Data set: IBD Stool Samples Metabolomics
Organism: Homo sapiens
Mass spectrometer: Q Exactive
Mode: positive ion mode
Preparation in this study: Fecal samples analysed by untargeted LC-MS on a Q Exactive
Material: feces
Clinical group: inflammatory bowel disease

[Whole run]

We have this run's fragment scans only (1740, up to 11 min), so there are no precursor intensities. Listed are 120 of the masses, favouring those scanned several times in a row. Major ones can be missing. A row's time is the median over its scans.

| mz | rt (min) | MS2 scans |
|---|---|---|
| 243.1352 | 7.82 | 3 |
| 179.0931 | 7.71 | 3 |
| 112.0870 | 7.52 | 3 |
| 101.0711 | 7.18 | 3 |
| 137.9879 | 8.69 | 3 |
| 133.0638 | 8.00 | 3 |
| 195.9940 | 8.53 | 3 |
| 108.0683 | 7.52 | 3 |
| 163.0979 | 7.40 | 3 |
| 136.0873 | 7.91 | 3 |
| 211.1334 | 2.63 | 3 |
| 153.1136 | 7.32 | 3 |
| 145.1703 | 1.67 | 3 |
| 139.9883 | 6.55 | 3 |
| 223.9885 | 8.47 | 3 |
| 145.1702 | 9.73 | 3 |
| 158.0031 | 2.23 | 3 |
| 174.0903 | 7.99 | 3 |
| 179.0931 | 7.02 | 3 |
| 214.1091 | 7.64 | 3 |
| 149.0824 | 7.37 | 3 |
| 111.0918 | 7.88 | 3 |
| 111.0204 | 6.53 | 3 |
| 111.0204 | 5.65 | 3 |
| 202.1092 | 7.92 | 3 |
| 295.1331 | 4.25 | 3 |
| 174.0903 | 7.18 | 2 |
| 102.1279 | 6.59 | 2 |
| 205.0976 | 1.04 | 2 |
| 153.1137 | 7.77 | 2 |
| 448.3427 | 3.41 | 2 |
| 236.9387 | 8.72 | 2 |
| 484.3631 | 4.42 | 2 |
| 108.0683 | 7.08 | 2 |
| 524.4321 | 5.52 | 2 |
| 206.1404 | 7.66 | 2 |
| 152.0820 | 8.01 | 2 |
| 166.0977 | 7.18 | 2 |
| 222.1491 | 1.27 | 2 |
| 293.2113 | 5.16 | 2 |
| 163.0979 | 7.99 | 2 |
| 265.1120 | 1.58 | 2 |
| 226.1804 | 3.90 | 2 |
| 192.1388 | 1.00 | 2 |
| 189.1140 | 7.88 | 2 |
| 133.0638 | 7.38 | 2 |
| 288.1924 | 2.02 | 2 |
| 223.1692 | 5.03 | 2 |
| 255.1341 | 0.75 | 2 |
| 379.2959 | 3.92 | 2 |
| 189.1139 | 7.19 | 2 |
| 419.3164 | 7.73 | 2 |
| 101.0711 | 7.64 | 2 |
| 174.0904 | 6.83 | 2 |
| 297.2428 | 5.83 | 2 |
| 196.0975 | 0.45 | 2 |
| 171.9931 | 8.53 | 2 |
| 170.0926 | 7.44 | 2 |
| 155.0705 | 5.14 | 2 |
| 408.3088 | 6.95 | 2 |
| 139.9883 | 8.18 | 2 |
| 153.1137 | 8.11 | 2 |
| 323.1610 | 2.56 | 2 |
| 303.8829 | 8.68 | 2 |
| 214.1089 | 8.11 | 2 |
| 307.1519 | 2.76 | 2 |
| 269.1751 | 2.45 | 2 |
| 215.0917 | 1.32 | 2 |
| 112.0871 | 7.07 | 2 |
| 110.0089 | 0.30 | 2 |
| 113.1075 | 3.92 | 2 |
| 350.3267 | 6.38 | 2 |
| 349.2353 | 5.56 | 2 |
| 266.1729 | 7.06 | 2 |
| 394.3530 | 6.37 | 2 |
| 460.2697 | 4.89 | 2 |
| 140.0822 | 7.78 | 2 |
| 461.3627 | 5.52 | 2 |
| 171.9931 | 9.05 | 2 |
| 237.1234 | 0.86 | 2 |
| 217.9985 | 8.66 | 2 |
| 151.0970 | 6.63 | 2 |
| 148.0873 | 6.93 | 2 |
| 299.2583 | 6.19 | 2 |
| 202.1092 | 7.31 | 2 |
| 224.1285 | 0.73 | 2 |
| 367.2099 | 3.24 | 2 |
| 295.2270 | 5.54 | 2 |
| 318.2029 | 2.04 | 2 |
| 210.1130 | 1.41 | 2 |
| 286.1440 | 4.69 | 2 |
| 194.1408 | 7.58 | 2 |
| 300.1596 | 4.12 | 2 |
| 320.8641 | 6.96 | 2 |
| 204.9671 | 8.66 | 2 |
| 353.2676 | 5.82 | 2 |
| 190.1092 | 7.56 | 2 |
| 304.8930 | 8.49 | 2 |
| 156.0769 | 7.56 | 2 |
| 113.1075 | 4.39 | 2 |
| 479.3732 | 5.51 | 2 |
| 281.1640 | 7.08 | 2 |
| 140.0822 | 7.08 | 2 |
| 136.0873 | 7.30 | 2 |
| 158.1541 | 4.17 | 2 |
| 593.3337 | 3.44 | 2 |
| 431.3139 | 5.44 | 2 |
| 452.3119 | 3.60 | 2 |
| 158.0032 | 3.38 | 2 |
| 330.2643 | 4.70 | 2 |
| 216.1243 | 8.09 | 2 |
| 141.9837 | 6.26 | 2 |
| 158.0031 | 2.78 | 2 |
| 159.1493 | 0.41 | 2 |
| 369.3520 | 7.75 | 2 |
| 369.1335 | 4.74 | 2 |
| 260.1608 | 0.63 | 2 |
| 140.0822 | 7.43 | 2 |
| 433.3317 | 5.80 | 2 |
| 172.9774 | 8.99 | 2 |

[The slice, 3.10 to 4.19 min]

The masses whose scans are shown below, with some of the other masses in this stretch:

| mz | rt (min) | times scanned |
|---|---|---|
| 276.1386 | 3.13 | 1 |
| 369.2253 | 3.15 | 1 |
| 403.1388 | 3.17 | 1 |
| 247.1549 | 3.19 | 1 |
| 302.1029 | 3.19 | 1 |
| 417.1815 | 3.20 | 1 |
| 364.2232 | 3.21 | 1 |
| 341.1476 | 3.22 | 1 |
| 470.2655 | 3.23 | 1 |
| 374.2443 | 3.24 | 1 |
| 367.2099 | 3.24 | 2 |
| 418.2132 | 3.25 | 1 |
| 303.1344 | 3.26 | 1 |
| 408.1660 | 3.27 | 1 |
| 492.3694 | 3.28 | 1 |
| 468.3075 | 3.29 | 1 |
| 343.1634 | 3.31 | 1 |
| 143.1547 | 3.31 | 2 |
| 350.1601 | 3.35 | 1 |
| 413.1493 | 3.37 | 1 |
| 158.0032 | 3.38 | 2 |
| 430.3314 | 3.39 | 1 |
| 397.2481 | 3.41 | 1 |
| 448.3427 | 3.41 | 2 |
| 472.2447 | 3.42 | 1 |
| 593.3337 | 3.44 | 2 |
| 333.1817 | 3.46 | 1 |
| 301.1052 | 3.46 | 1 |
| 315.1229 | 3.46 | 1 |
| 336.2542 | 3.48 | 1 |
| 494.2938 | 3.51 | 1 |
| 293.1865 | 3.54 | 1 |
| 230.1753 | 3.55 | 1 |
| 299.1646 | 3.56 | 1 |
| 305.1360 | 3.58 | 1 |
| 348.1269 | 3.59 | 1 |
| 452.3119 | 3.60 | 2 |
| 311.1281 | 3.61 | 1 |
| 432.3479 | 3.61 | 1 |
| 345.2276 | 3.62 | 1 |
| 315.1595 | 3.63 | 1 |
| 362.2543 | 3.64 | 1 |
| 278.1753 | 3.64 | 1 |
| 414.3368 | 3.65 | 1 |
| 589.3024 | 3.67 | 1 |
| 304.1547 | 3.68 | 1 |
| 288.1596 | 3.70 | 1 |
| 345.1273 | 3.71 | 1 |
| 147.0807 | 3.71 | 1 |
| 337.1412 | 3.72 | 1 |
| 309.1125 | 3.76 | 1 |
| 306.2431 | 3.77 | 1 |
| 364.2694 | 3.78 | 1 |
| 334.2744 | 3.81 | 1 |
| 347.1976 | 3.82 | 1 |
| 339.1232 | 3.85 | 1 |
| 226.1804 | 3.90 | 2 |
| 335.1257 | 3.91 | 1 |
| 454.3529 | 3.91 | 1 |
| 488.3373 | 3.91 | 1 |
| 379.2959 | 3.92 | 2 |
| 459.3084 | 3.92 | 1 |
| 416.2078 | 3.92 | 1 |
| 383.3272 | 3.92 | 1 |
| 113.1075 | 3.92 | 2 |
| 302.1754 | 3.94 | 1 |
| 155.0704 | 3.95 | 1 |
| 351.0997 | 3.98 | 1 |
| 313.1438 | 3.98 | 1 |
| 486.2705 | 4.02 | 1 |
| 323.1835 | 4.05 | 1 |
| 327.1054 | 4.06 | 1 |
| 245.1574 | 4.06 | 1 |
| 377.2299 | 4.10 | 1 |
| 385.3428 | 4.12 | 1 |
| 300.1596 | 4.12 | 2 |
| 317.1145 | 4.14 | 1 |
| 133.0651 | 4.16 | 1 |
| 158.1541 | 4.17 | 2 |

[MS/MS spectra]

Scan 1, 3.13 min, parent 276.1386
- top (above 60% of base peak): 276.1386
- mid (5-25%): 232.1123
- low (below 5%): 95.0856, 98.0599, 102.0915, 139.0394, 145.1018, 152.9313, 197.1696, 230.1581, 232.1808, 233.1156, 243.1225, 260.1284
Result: Tentative composition C19H18NO+. Estimated probability 0.86.
Peak assignments: 95.0856: C7H11+ | 98.0599: C5H8NO+ | 145.1018: C11H13+ | 232.1123: C17H14N+ (C2H4O lost) | 276.1386: precursor

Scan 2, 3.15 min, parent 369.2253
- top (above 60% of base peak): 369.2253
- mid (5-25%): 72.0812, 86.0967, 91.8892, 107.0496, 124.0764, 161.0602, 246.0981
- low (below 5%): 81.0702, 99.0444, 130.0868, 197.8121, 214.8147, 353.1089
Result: Low-mass fragments fit 130.0868 C6H12NO2+, 124.0764 C7H10NO+, 107.0496 C7H7O+, 99.0444 C5H7O2+, 86.0967 C5H12N+, 81.0702 C6H9+, 72.0812 C4H10N+. Commonly read as 86.0967 (leucine or isoleucine immonium), though other structures fit.

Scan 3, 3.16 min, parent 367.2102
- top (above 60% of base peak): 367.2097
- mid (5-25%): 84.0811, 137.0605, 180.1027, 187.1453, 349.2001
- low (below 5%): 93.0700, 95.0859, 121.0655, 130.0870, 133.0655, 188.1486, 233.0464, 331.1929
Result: Mass differences fit H2O to 349.2001. Low-mass fragments fit 137.0605 C8H9O2+, 130.0870 C6H12NO2+, 121.0655 C8H9O+, 95.0859 C7H11+, 93.0700 C7H9+, 84.0811 C5H10N+. Commonly read as 84.0811 (lysine or pipecolate immonium), though other structures fit.

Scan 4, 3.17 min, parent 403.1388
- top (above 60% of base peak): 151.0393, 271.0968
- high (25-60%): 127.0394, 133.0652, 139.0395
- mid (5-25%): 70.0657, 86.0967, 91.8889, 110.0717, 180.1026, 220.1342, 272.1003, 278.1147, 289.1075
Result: Mass differences fit C5H8O4 to 271.0968. Low-mass fragments fit 139.0395 C7H7O3+, 127.0394 C6H7O3+, 110.0717 C5H8N3+, 86.0967 C5H12N+, 70.0657 C4H8N+. Commonly read as 70.0657 (proline immonium), though other structures fit.

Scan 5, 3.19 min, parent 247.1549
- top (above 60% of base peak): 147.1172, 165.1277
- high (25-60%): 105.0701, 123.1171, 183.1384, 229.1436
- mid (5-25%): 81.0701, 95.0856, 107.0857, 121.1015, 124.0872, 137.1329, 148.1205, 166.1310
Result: C12H23O5+; most likely C12H22O5 as [M+H]+. No structure assigned. Estimated probability 0.99.
Peak assignments: 81.0701: C6H9+ | 95.0856: C7H11+ | 105.0701: C8H9+ | 107.0857: C8H11+ | 121.1015: C9H13+ | 123.1171: C9H15+ | 137.1329: C10H17+ | 147.1172: C11H15+ | 165.1277: C11H17O+ | 183.1384: C11H19O2+ (CH2O2 + H2O lost) | 229.1436: C12H21O4+ (H2O lost)
Ranked candidates for C12H22O5 [M+H]+: 0.10 3-hydroxydodecanedioic acid, O=C(O)CCCCCCCCC(O)CC(=O)O | 0.04 5-hydroxydodecanedioic acid, O=C(O)CCCCCCC(O)CCCC(=O)O | 0.04 2-hydroxydodecanedioic acid, O=C(O)CCCCCCCCCC(O)C(=O)O | 0.82 other

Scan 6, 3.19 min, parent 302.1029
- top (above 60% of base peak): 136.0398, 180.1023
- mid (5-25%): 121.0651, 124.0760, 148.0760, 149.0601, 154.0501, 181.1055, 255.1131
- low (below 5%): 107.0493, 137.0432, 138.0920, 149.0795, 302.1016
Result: C16H16NO5+; most likely C16H15NO5 as [M+H]+. No structure assigned. Estimated probability 0.96. Class: Benzene and substituted derivatives.
Peak assignments: 121.0651: C8H9O+ | 124.0760: C7H10NO+ | 136.0398: C7H6NO2+ | 148.0760: C9H10NO+ | 149.0601: C9H9O2+ | 154.0501: C7H8NO3+ | 302.1016: precursor

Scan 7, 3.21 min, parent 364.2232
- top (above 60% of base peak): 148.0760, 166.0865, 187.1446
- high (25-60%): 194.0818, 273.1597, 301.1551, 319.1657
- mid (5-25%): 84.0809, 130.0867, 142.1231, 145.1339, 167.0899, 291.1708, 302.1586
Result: Mass differences fit C2H7N to 319.1657, C3H9NO2 to 273.1597. Tentative formulas, best first: C19H30N3O4+, score 0.75. The first would be C19H29N3O4 as [M+H]+. If C19H30N3O4+: fragment formulas: 319.1657 C17H23N2O4+, 301.1551 C17H21N2O3+, 291.1708 C16H23N2O3+, 273.1597 C16H21N2O2+, 194.0818 C10H12NO3+, 187.1446 C9H19N2O2+, 166.0865 C9H12NO2+, 148.0760 C9H10NO+, 145.1339 C7H17N2O+, 142.1231 C8H16NO+, 130.0867 C6H12NO2+, 84.0809 C5H10N+.

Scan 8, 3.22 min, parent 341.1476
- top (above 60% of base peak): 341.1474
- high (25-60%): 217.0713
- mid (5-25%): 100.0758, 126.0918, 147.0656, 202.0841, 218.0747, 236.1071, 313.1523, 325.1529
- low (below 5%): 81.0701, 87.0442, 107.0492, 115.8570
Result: Tentative composition C17H22N2NaO4+. Estimated probability 0.84.
Peak assignments: 81.0701: C6H9+ | 87.0442: C4H7O2+ | 100.0758: C5H10NO+ | 107.0492: C7H7O+ | 126.0918: C7H12NO+ | 147.0656: C6H11O4+ | 202.0841: C10H13NNaO2+ | 217.0713: C10H12NNaO3+• | 236.1071: C16H14NO+ | 313.1523: C16H22N2NaO3+ (CO lost) | 341.1474: precursor

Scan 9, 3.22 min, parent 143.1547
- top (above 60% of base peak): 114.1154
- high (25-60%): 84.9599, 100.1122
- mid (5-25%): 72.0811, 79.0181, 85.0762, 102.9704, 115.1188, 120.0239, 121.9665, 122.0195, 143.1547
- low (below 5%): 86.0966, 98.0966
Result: C8H19N2+; most likely C8H18N2 as [M+H]+. No structure assigned. Estimated probability 0.74.
Peak assignments: 72.0811: C4H10N+ (C4H9N lost) | 85.0762: C4H9N2+ (C4H10 lost) | 86.0966: C5H12N+ (C3H7N lost) | 98.0966: C6H12N+ (C2H7N lost) | 100.1122: C6H14N+ (C2H5N lost) | 143.1547: precursor

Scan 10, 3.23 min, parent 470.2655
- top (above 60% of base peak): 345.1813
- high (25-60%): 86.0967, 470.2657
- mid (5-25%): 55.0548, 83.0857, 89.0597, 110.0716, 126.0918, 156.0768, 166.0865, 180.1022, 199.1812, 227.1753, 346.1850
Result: Tentative composition C26H36N3O5+. Possibly formed in the source. Estimated probability 0.78.
Peak assignments: 55.0548: C4H7+ | 83.0857: C6H11+ | 86.0967: C5H12N+ | 110.0716: C5H8N3+ | 126.0918: C7H12NO+ | 156.0768: C6H10N3O2+ | 166.0865: C9H12NO2+ | 180.1022: C10H14NO2+ | 199.1812: C11H23N2O+ | 227.1753: C12H23N2O2+ | 345.1813: C19H25N2O4+ | 470.2657: precursor

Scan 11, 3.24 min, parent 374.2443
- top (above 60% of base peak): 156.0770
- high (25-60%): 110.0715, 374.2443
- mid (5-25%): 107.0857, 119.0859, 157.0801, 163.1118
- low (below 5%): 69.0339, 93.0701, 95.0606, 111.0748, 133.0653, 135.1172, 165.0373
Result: C21H32N3O3+; most likely C21H31N3O3 as [M+H]+. No structure assigned. Estimated probability 0.89. Class: Carboxylic acids and derivatives. This scan alone may not settle the call.
Peak assignments: 69.0339: C4H5O+ | 107.0857: C8H11+ | 110.0715: C5H8N3+ | 119.0859: C9H11+ | 156.0770: C6H10N3O2+ | 163.1118: C11H15O+ | 374.2443: precursor
Ranked candidates for C21H31N3O3 [M+H]+: 0.16 CC(C)(C)c1cc(CNC(Cc2cnc[nH]2)C(=O)O)cc(C(C)(C)C)c1O (in silico) | 0.84 other

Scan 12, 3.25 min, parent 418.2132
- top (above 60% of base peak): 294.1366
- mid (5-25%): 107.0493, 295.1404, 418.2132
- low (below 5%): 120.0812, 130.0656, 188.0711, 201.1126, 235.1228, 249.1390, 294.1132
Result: Tentative formulas, best first: C25H28N3O3+, score 0.76. The first would be C25H27N3O3 as [M+H]+. If C25H28N3O3+: fragments: 294.1132 C18H16NO3+, 107.0493 C7H7O+.

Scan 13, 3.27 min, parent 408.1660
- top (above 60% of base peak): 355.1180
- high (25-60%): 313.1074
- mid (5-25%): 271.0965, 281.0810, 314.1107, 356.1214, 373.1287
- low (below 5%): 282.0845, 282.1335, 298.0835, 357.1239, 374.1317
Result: [M+NH4]+ of C20H22O8; best candidate, uncertain: COc1cc(CCC(=O)O)cc(-c2cc(CCC(=O)O)cc(OC)c2O)c1O. Estimated probability 0.64.
Peak assignments: 271.0965: C16H15O4+ | 281.0810: C17H13O4+ | 313.1074: C18H17O5+ | 355.1180: C20H19O6+ (2 H2O + NH3 lost) | 373.1287: C20H21O7+ (H2O + NH3 lost)
Ranked candidates for C20H22O8 [M+NH4]+: 0.64 COc1cc(CCC(=O)O)cc(-c2cc(CCC(=O)O)cc(OC)c2O)c1O | 0.36 other

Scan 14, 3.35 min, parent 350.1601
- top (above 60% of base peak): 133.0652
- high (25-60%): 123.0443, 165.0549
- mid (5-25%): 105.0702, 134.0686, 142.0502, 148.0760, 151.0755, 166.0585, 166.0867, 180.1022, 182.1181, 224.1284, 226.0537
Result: C18H24NO6+; most likely C18H20O6 as [M+NH4]+. No structure assigned. Estimated probability 0.81.
Peak assignments: 105.0702: C8H9+ | 123.0443: C7H7O2+ | 133.0652: C9H9O+ | 151.0755: C9H11O2+ | 165.0549: C9H9O3+ | 166.0867: C9H12NO2+ | 180.1022: C10H14NO2+ | 182.1181: C10H16NO2+ | 224.1284: C12H18NO3+
Ranked candidates for C18H20O6 [M+NH4]+: 0.08 O=C(CCc1ccc(O)c(O)c1)OCCC(O)c1ccc(O)cc1 (in silico) | 0.03 O=C(CCc1ccc(O)c(O)c1)OCCCc1ccc(O)c(O)c1 (in silico) | 0.89 other

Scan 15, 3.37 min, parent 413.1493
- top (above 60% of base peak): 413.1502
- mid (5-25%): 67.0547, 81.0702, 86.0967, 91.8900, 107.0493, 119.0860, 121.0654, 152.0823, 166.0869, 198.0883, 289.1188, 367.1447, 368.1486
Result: Mass differences fit CH2O2 to 367.1447. Low-mass fragments fit 166.0869 C9H12NO2+, 152.0823 C7H10N3O+, 121.0654 C8H9O+, 119.0860 C9H11+, 107.0493 C7H7O+, 86.0967 C5H12N+, 81.0702 C6H9+, 67.0547 C5H7+. Commonly read as 86.0967 (leucine or isoleucine immonium), though other structures fit. Tentative formulas, best first: C17H25N4O6S+, score 0.41.

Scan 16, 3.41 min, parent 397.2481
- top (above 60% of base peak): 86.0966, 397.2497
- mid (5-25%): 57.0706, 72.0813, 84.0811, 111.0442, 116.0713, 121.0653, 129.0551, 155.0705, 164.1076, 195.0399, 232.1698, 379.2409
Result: Tentative formulas, best first: C24H33N2O3+, score 0.71. The first would be C24H32N2O3 as [M+H]+. If C24H33N2O3+: fragments: 232.1698 C15H22NO+, 164.1076 C10H14NO+, 155.0705 C8H11O3+, 129.0551 C6H9O3+, 121.0653 C8H9O+, 116.0713 C5H10NO2+, 111.0442 C6H7O2+, 86.0966 C5H12N+, 84.0811 C5H10N+, 72.0813 C4H10N+, 57.0706 C4H9+.

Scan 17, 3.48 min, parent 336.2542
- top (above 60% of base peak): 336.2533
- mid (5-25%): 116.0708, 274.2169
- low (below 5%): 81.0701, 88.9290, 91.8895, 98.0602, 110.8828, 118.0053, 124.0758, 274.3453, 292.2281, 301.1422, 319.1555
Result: Tentative composition C20H34NO3+. Estimated probability 0.54.
Peak assignments: 81.0701: C6H9+ | 98.0602: C5H8NO+ | 116.0708: C5H10NO2+ | 124.0758: C7H10NO+ | 274.2169: C18H28NO+ (C2H6O2 lost) | 292.2281: C18H30NO2+ (C2H4O lost) | 336.2533: precursor

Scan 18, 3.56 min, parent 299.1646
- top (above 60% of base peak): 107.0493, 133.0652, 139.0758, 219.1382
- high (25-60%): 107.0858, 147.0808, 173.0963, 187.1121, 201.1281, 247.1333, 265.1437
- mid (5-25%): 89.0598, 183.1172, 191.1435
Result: C19H23O3+; most likely C19H22O3 as [M+H]+. No structure assigned. Estimated probability 0.82.
Peak assignments: 107.0493: C7H7O+ | 107.0858: C8H11+ | 133.0652: C9H9O+ | 139.0758: C8H11O2+ | 147.0808: C10H11O+ | 173.0963: C12H13O+ | 183.1172: C14H15+ | 187.1121: C13H15O+ | 191.1435: C13H19O+ | 201.1281: C14H17O+ (C5H6O2 lost) | 219.1382: C14H19O2+ (C5H4O lost) | 247.1333: C15H19O3+ (C4H4 lost)
Ranked candidates for C19H22O3 [M+H]+: 0.43 1,7-bis(4-hydroxyphenyl)-(6E)-6-hepten-3-ol, Oc1ccc(C=CCCC(O)CCc2ccc(O)cc2)cc1 | 0.05 5-Hydroxy-7-(4-hydroxyphenyl)-1-phenylheptan-3-one, O=C(CCc1ccccc1)CC(O)CCc1ccc(O)cc1 | 0.05 Oc1ccc(CCC2CCCC(c3ccc(O)cc3)O2)cc1 | 0.47 other

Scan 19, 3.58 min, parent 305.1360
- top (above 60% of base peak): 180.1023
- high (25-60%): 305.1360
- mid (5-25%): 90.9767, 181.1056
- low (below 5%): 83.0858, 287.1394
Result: Tentative composition C15H22NaO5+. This scan alone may not settle the call. Much of the strong signal is not assigned to this ion.

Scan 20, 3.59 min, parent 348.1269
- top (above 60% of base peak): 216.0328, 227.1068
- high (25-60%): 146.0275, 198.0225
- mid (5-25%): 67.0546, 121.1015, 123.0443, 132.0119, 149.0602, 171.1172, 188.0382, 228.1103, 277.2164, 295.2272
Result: Tentative composition C18H22NO4S+. Estimated probability 0.63.
Peak assignments: 67.0546: C5H7+ | 121.1015: C9H13+ | 123.0443: C7H7O2+ | 132.0119: C4H6NO2S+ | 146.0275: C5H8NO2S+ | 149.0602: C9H9O2+ | 171.1172: C13H15+ | 188.0382: C7H10NO3S+ | 198.0225: C8H8NO3S+ | 216.0328: C8H10NO4S+ | 227.1068: C15H15O2+

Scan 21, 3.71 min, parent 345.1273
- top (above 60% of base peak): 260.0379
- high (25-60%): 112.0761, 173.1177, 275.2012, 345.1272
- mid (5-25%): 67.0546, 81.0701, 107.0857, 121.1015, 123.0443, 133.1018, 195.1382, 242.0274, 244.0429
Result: Low-mass fragments fit 133.1018 C10H13+, 123.0443 C7H7O2+, 121.1015 C9H13+, 112.0761 C6H10NO+, 107.0857 C8H11+, 81.0701 C6H9+, 67.0546 C5H7+.

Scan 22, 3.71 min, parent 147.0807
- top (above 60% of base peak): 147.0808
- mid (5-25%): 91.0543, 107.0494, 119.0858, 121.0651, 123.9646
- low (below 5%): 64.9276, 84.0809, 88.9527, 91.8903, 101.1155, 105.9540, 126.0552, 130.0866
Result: Mass differences fit CO to 119.0858. Low-mass fragments fit 121.0651 C8H9O+, 119.0858 C9H11+, 107.0494 C7H7O+, 91.0543 C7H7+, 84.0809 C5H10N+. Commonly read as 91.0543 (benzyl or tropylium), though other structures fit.

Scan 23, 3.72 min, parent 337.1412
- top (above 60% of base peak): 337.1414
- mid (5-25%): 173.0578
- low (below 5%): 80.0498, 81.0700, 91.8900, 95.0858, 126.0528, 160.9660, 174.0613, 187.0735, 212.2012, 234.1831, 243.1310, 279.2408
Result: Tentative composition C19H22NaO4+. This scan alone may not settle the call.

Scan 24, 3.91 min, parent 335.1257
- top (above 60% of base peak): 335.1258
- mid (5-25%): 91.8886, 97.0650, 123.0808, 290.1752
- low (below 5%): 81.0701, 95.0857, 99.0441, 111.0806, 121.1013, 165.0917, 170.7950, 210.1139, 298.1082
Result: C19H20NaO4+; most likely C19H20O4 as [M+Na]+. No structure assigned. This ion alone may not settle the call. Estimated probability 0.88.
Peak assignments: 81.0701: C6H9+ | 95.0857: C7H11+ | 97.0650: C6H9O+ | 99.0441: C5H7O2+ | 111.0806: C7H11O+ | 121.1013: C9H13+ | 123.0808: C8H11O+ | 165.0917: C10H13O2+ | 335.1258: precursor

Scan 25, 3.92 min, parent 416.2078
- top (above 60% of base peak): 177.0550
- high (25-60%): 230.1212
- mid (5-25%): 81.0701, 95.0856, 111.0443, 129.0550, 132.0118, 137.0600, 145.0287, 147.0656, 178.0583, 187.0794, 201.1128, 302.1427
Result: Tentative composition C23H30NO6+. This scan alone may not settle the call. Estimated probability 0.72.
Peak assignments: 81.0701: C6H9+ | 95.0856: C7H11+ | 111.0443: C6H7O2+ | 129.0550: C6H9O3+ | 137.0600: C8H9O2+ | 145.0287: C9H5O2+ | 147.0656: C6H11O4+ | 177.0550: C10H9O3+ | 201.1128: C10H17O4+

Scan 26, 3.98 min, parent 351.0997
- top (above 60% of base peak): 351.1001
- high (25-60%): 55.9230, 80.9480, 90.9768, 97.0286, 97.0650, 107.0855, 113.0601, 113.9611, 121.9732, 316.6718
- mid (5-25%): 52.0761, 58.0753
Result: Elutes with scan 24, and the two masses fit one molecule, C19H20O4, as [M+Na]+ there and [M+K]+ here. The ion is then C19H20KO4+.

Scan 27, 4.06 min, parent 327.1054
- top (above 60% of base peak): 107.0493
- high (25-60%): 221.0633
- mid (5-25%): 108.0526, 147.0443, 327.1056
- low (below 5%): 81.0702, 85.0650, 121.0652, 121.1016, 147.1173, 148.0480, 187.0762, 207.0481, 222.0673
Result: Tentative formulas, best first: C19H19O3S+, score 0.71; C13H20NaO8+, score 0.24. If C19H19O3S+: peaks explained: 221.0633 C12H13O2S+, 207.0481 C11H11O2S+, 147.0443 C9H7O2+, 107.0493 C7H7O+.

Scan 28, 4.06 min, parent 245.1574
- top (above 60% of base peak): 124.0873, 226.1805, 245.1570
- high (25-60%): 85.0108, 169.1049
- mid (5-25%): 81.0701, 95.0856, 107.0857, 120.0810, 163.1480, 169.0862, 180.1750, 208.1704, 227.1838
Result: Low-mass fragments fit 95.0856 C7H11+, 81.0701 C6H9+.

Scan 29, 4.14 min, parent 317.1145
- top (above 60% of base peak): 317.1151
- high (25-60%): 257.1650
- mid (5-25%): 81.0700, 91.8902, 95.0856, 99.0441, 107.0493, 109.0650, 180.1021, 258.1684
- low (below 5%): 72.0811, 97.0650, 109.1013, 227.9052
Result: Tentative composition C19H18NaO3+. This ion alone may not settle the call.

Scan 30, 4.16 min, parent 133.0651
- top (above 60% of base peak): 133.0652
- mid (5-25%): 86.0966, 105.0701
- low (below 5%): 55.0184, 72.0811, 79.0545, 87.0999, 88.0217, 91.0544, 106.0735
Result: Mass differences fit CO to 105.0701. Low-mass fragments fit 105.0701 C8H9+, 86.0966 C5H12N+, 72.0811 C4H10N+. Commonly read as 86.0966 (leucine or isoleucine immonium), though other structures fit.

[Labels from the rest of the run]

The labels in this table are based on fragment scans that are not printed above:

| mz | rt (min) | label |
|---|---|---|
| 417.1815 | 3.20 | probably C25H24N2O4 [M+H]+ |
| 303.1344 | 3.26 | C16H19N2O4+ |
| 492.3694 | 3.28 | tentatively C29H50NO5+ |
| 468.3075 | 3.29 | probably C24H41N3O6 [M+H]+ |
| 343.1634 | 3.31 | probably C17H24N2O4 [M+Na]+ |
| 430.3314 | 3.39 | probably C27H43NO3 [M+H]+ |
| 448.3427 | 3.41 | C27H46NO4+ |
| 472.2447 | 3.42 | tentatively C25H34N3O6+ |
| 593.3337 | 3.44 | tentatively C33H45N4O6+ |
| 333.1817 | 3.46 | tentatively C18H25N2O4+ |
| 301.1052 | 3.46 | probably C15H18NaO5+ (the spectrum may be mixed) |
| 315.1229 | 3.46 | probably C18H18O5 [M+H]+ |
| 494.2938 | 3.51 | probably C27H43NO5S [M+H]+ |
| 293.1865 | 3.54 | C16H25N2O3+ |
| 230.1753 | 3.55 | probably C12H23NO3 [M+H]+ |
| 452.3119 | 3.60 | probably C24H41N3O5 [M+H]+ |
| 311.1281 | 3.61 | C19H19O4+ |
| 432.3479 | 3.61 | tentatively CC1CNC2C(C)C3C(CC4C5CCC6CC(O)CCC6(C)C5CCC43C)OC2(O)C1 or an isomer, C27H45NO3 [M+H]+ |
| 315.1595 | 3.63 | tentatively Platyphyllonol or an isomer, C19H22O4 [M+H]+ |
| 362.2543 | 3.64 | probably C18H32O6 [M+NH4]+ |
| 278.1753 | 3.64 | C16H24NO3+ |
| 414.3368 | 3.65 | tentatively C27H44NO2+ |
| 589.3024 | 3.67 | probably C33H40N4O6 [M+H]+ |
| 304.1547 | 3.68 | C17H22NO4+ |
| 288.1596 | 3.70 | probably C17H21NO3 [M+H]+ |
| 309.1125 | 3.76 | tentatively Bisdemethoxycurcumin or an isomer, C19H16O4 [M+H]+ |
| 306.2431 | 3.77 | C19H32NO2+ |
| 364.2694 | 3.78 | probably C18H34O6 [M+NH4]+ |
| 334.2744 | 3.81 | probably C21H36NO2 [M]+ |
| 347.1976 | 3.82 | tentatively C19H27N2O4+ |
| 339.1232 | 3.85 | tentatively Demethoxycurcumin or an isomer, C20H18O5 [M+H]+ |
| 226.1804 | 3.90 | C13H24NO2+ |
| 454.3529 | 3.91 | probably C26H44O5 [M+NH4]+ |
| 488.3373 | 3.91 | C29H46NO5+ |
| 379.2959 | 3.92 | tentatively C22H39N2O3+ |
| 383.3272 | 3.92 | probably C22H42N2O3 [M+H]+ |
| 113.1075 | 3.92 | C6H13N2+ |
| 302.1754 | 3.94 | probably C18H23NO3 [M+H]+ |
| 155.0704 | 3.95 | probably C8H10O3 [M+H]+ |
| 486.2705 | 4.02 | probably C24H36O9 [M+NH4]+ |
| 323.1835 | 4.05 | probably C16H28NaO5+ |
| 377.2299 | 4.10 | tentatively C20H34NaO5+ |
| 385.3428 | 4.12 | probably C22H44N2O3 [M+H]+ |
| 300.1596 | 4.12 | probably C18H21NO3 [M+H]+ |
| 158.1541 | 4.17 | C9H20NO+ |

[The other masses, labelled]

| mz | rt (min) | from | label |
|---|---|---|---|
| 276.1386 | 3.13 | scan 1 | tentatively C19H18NO+ |
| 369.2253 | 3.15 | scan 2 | unassigned |
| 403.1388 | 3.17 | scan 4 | unassigned |
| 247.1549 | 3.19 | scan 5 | probably C12H22O5 [M+H]+ |
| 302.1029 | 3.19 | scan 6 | probably C16H15NO5 [M+H]+ |
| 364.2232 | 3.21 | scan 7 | unassigned |
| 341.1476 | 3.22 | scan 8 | tentatively C17H22N2NaO4+ |
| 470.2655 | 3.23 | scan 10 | tentatively C26H36N3O5+ |
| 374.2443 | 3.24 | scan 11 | probably C21H31N3O3 [M+H]+ |
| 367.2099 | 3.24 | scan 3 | unassigned |
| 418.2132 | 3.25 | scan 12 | unassigned |
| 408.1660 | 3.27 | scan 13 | tentatively COc1cc(CCC(=O)O)cc(-c2cc(CCC(=O)O)cc(OC)c2O)c1O, C20H22O8 [M+NH4]+ |
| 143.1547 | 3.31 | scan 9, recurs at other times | probably C8H18N2 [M+H]+ (perhaps background, or a peak's tail) |
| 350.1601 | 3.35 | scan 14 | probably C18H20O6 [M+NH4]+ |
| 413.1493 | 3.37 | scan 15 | unassigned |
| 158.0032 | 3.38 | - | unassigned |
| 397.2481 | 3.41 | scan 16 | unassigned |
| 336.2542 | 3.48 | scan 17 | tentatively C20H34NO3+ |
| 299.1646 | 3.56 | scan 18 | probably C19H22O3 [M+H]+ |
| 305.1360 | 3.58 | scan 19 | tentatively C15H22NaO5+ (the spectrum may be mixed) |
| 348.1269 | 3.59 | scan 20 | tentatively C18H22NO4S+ |
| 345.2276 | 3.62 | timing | probably [M+H]+ of the molecule that gives 362.2543 (C18H32O6) |
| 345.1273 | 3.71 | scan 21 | unassigned |
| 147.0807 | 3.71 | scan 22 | unassigned |
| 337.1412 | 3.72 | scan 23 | tentatively C19H22NaO4+ |
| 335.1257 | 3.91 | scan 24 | probably C19H20O4 [M+Na]+ |
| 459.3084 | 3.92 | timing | probably [M+Na]+ of the molecule that gives 454.3529 (C26H44O5) |
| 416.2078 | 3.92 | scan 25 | tentatively C23H30NO6+ |
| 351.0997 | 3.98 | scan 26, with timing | probably [M+K]+ of the molecule that gives 335.1257 (C19H20O4) |
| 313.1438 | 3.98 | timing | probably [M+H]+ of the molecule that gives 335.1257 (C19H20O4) |
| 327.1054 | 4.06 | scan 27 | unassigned |
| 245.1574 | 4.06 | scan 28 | unassigned |
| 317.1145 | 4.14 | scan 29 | tentatively C19H18NaO3+ |
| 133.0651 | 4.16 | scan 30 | unassigned |

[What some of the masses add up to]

- At 3.64 min, 2 masses probably come from one molecule, C18H32O6: 362.2543 [M+NH4]+ and 345.2276 [M+H]+.
- At 3.91 min, 3 masses probably come from one molecule, C19H20O4: 335.1257 [M+Na]+, 313.1438 [M+H]+ and 351.0997 [M+K]+.
- At 3.91 min, 2 masses probably come from one molecule, C26H44O5: 454.3529 [M+NH4]+ and 459.3084 [M+Na]+.